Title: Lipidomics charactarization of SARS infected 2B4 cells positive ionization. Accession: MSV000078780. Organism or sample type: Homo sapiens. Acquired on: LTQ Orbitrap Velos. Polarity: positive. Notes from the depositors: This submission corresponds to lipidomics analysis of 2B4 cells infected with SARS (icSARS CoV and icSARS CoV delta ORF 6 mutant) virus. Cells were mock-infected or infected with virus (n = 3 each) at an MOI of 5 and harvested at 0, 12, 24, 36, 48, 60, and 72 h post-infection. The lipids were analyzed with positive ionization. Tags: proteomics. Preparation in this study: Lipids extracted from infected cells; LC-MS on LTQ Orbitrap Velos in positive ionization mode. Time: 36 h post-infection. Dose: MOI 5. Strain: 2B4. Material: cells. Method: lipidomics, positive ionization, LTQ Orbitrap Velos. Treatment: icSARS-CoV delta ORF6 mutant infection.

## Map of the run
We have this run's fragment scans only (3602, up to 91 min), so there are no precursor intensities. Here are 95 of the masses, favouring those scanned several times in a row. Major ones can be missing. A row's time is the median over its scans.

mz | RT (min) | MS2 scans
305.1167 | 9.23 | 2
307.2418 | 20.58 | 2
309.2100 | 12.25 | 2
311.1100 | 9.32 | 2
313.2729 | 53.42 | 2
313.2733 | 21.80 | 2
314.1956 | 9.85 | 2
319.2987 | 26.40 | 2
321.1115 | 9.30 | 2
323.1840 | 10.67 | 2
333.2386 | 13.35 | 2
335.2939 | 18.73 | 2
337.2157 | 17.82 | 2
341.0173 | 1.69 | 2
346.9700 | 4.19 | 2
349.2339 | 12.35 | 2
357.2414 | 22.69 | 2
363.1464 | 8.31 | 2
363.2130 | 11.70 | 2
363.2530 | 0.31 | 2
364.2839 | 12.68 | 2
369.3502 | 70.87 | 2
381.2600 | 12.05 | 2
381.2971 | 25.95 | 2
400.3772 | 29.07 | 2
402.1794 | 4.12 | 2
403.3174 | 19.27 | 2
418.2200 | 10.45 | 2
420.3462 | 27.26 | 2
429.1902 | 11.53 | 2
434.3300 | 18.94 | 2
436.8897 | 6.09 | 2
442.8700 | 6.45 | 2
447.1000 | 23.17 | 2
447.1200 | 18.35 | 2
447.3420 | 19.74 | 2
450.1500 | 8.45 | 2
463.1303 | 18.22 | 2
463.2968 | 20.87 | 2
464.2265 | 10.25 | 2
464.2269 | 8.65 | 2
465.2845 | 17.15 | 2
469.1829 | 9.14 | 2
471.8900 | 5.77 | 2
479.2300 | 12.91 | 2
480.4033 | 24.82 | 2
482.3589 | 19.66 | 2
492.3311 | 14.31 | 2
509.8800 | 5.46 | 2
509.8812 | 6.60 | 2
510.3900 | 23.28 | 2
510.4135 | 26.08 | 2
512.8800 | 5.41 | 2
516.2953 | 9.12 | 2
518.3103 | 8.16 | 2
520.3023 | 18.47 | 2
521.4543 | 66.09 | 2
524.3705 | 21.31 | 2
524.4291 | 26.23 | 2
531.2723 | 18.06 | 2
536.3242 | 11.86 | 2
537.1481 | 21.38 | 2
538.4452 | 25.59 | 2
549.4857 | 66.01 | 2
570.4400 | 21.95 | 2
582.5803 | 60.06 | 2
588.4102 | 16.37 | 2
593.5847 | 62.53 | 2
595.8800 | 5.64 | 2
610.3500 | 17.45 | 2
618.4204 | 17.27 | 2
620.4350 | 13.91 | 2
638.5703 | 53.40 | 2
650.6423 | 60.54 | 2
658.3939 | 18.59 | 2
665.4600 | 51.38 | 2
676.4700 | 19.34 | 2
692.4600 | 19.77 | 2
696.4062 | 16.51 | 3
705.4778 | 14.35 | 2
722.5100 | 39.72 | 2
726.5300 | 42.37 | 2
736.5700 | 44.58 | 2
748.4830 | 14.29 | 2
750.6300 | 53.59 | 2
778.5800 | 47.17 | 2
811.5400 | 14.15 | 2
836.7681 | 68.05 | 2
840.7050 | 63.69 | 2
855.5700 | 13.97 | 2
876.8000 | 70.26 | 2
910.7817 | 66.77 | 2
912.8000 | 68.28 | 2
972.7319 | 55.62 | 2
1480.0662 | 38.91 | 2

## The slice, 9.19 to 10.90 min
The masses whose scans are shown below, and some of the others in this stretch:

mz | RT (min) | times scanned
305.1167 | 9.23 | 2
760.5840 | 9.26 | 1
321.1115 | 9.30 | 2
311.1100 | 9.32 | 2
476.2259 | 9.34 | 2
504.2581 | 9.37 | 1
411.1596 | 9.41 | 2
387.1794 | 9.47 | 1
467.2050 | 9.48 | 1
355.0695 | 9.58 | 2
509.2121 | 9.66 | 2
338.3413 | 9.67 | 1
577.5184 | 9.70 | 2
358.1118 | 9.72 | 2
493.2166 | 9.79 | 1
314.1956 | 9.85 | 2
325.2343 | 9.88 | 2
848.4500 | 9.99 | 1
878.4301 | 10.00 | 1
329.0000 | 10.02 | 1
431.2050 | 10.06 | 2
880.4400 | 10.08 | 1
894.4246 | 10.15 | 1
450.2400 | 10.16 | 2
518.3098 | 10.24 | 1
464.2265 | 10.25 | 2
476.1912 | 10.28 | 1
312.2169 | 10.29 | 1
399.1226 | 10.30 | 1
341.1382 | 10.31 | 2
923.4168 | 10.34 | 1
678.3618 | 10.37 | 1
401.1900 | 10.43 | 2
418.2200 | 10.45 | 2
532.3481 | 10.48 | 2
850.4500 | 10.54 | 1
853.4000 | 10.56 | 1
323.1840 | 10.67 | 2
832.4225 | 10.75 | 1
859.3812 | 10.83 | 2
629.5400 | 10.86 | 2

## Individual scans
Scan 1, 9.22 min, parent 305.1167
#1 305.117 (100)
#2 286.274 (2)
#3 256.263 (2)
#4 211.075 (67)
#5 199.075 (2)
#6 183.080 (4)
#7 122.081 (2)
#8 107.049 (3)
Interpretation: The ion is C20H17O3+. Estimated probability 1.00.
Fragment ions:
- 107.049 C7H7O+
- 183.080 C13H11O+
- 211.075 C14H11O2+ (loss of C6H6O)
- 305.117 precursor

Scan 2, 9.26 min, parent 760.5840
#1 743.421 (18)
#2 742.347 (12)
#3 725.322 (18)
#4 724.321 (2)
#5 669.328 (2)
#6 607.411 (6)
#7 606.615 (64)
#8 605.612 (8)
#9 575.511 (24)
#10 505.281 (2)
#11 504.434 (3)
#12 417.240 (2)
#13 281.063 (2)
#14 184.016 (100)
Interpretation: The ion is C42H83NO8P+. Estimated probability 0.97. Likely class: Glycerophospholipids.
Fragment ions:
- 184.016 C7H7NO3P+
- 606.615 C40H80NO2+

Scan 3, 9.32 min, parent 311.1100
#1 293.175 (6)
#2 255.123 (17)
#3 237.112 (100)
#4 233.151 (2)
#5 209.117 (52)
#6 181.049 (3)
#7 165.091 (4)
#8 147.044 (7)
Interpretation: C15H19O7+; most likely C15H18O7 as [M+H]+. No structure assigned. This scan alone may not settle the call. Estimated probability 0.72.
Fragment ions:
- 147.044 C9H7O2+
- 209.117 C12H17O3+
- 237.112 C13H17O4+ (loss of C2H2O3)
- 255.123 C13H19O5+ (loss of C2O2)

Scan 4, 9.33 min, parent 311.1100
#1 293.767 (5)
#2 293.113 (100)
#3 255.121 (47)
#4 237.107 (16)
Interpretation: Best ion formula, uncertain: C15H19O7+. This scan alone may not settle the call. Much of the strong signal is not assigned to this ion.

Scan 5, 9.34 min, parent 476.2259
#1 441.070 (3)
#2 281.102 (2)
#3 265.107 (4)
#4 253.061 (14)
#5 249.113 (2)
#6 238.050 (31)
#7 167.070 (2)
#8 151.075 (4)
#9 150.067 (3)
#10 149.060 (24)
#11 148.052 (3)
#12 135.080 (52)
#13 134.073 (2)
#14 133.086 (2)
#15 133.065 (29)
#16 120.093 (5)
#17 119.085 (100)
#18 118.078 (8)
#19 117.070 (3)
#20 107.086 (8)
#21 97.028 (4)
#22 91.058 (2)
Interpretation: Formula candidates: C25H34NO8+, score 0.74. Under C25H34NO8+: assigned product ions: 265.107 C14H17O5+, 238.050 C14H8NO3+, 151.075 C9H11O2+, 149.060 C9H9O2+, 135.080 C9H11O+, 133.065 C9H9O+, 119.085 C9H11+, 107.086 C8H11+.

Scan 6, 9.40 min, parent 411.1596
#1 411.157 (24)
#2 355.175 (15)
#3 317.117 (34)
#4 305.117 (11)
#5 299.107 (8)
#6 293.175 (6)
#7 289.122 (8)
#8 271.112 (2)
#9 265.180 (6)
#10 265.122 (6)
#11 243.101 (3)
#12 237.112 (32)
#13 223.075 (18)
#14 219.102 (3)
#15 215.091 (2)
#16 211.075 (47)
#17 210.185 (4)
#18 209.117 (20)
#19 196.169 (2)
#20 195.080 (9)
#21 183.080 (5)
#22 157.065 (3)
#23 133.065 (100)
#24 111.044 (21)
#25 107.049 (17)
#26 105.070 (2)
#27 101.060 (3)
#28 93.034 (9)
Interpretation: Formula candidates: C24H27O4S+, score 0.19; C27H23O4+, score 0.10. Low-mass fragments fit 111.044 C6H7O2+, 107.049 C7H7O+, 93.034 C6H5O+.

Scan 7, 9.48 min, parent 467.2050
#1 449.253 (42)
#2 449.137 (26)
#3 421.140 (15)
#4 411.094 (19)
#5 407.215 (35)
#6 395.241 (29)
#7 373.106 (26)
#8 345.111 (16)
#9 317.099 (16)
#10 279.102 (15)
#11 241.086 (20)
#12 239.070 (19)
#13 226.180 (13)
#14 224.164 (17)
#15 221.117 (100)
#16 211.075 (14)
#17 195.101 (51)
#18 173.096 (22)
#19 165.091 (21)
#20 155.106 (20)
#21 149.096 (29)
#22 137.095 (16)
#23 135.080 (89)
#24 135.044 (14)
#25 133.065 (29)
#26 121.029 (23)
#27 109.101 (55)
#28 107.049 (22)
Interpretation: Formula candidates: C27H31O7+, score 0.41; C19H35N2O9S+, score 0.12. Low-mass fragments fit 135.080 C9H11O+, 109.101 C8H13+, 107.049 C7H7O+.

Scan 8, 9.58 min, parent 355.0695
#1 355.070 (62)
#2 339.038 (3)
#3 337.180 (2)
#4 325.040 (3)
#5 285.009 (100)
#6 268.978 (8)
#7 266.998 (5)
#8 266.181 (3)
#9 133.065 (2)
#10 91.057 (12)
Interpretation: Reads as siloxane background ion. Estimated probability 0.95.

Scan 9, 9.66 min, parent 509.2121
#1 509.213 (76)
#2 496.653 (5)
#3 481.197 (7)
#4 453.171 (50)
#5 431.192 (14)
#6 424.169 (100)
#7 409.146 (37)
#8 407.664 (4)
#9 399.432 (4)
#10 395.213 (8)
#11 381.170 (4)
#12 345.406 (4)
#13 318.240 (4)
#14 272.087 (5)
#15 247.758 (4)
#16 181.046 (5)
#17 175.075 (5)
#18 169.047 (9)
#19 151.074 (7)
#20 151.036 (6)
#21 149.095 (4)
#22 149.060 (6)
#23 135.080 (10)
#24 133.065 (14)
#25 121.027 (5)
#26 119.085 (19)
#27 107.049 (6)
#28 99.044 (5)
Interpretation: Low-mass fragments fit 119.085 C9H11+, 107.049 C7H7O+.

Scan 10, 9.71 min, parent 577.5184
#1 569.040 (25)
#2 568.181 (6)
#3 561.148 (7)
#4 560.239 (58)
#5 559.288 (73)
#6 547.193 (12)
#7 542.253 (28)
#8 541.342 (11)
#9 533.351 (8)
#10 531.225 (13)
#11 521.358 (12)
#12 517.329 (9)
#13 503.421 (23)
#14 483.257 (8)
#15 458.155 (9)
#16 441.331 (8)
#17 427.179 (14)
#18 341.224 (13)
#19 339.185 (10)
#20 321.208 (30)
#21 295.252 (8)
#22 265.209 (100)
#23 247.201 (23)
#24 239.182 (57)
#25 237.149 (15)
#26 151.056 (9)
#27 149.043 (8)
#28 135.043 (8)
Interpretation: The ion is C37H69O4+. This scan alone may not settle the call. Much of the strong signal is not assigned to this ion.

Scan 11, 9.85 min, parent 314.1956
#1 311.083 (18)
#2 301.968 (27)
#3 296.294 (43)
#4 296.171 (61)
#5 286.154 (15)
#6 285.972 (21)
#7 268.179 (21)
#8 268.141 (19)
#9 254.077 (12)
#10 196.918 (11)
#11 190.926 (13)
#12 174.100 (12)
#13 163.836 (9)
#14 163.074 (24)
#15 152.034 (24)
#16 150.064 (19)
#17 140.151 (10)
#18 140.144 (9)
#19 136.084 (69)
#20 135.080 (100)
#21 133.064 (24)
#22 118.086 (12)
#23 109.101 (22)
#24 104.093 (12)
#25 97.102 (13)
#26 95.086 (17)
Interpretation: Low-mass fragments fit 140.144 C9H18N+, 135.080 C9H11O+, 118.086 C5H12NO2+, 109.101 C8H13+, 95.086 C7H11+.

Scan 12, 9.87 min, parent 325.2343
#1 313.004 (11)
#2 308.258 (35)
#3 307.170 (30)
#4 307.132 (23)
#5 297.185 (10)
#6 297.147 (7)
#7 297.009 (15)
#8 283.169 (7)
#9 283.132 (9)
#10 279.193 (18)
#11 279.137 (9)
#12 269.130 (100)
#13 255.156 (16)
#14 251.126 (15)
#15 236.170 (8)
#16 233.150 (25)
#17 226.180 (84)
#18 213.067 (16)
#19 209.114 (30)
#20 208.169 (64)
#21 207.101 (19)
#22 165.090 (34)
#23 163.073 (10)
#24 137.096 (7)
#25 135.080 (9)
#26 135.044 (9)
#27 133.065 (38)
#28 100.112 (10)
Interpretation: Neutral losses: C2H6O to 279.193. Low-mass fragments fit 100.112 C6H14N+.

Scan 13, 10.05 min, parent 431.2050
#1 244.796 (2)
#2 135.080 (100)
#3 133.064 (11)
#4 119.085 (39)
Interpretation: Formula candidates: C24H31O7+, score 0.84. Top candidate: [M+H]+ of C24H30O7. Under C24H31O7+: fragments: 135.080 C9H11O+, 133.064 C9H9O+, 119.085 C9H11+.

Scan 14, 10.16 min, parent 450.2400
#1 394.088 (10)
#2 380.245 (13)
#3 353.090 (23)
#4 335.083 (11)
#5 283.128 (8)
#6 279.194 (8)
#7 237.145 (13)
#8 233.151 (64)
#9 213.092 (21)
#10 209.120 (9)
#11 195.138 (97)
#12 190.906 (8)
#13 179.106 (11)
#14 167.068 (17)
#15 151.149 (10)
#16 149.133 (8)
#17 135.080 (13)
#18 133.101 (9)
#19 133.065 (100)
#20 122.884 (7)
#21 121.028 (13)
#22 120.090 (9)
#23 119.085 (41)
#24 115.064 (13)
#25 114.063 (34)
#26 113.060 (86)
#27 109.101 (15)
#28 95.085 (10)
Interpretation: Low-mass fragments fit 149.133 C11H17+, 133.101 C10H13+, 119.085 C9H11+, 113.060 C6H9O2+, 109.101 C8H13+, 95.085 C7H11+.

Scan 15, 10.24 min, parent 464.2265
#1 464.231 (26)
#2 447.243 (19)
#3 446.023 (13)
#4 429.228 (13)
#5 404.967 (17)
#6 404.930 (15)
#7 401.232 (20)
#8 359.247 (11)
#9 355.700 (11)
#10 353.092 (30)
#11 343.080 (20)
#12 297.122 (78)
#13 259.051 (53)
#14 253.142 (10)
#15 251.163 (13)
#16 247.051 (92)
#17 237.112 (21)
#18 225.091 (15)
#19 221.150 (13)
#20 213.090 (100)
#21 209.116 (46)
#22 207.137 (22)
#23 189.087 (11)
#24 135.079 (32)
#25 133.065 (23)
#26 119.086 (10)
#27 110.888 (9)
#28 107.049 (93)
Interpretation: Best ion formula, uncertain: C24H34NO8+.

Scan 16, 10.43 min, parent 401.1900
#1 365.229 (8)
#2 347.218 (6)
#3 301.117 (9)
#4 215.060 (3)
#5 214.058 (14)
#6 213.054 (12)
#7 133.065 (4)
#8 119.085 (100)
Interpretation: Formula candidates: C18H29N2O8+, score 0.28. Low-mass fragments fit 119.085 C9H11+.

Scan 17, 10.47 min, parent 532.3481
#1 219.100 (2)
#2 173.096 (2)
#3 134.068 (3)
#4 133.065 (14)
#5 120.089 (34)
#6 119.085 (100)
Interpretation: Low-mass fragments fit 119.085 C9H11+.

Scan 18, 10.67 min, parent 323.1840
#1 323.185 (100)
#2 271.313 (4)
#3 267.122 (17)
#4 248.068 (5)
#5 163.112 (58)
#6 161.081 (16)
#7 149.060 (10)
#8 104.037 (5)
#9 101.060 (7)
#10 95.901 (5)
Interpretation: Best ion formula, uncertain: C18H27O5+. Estimated probability 0.81.
Fragment ions:
- 101.060 C5H9O2+
- 149.060 C9H9O2+
- 161.081 C7H13O4+
- 163.112 C11H15O+
- 267.122 C14H19O5+ (loss of C4H8)
- 323.185 precursor

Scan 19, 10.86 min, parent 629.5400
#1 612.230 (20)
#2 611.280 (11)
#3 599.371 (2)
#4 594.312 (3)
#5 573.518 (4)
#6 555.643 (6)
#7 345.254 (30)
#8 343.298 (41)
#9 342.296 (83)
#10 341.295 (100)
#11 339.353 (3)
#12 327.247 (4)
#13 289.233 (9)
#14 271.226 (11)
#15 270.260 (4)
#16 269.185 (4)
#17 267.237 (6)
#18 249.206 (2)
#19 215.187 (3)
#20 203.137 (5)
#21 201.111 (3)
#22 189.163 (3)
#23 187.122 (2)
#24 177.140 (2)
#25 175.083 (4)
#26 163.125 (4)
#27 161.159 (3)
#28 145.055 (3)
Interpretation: Best ion formula, uncertain: C41H71O4+. The selected precursor is its M+2 isotope peak.

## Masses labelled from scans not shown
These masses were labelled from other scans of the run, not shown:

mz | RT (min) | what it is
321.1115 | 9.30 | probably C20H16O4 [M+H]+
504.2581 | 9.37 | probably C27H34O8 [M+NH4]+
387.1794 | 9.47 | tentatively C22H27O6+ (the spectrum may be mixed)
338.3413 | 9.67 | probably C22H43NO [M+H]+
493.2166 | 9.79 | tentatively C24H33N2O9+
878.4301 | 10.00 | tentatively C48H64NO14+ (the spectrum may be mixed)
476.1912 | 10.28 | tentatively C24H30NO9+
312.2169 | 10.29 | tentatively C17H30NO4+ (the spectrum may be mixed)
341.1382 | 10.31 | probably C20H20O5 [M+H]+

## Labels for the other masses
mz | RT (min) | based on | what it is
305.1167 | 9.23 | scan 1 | C20H17O3+
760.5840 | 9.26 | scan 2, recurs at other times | C42H83NO8P+ (perhaps background, or a peak's tail)
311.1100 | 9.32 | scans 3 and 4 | probably C15H18O7 [M+H]+
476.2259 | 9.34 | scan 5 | unknown
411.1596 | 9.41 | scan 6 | unknown
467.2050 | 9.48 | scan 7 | unknown
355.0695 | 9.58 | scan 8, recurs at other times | probably a siloxane background ion (perhaps background, or a peak's tail)
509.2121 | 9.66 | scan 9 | unknown
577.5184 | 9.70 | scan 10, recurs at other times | probably C37H69O4+ (the spectrum may be mixed) (perhaps background, or a peak's tail)
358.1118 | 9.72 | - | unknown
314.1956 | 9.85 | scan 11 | unknown
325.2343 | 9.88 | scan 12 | unknown
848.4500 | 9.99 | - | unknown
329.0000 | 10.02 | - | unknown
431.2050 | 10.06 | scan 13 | unknown
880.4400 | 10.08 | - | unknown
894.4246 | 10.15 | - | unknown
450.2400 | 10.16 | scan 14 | unknown
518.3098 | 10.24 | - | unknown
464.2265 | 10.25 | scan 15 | tentatively C24H34NO8+
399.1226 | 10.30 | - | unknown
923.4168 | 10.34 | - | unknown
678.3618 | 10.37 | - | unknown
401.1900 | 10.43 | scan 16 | unknown
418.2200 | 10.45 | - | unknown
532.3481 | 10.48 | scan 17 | unknown
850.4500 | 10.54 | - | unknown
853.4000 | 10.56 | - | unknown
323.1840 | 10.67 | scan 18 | tentatively C18H27O5+
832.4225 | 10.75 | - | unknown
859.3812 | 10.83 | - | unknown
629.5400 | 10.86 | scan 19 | perhaps an isotope peak of C41H71O4+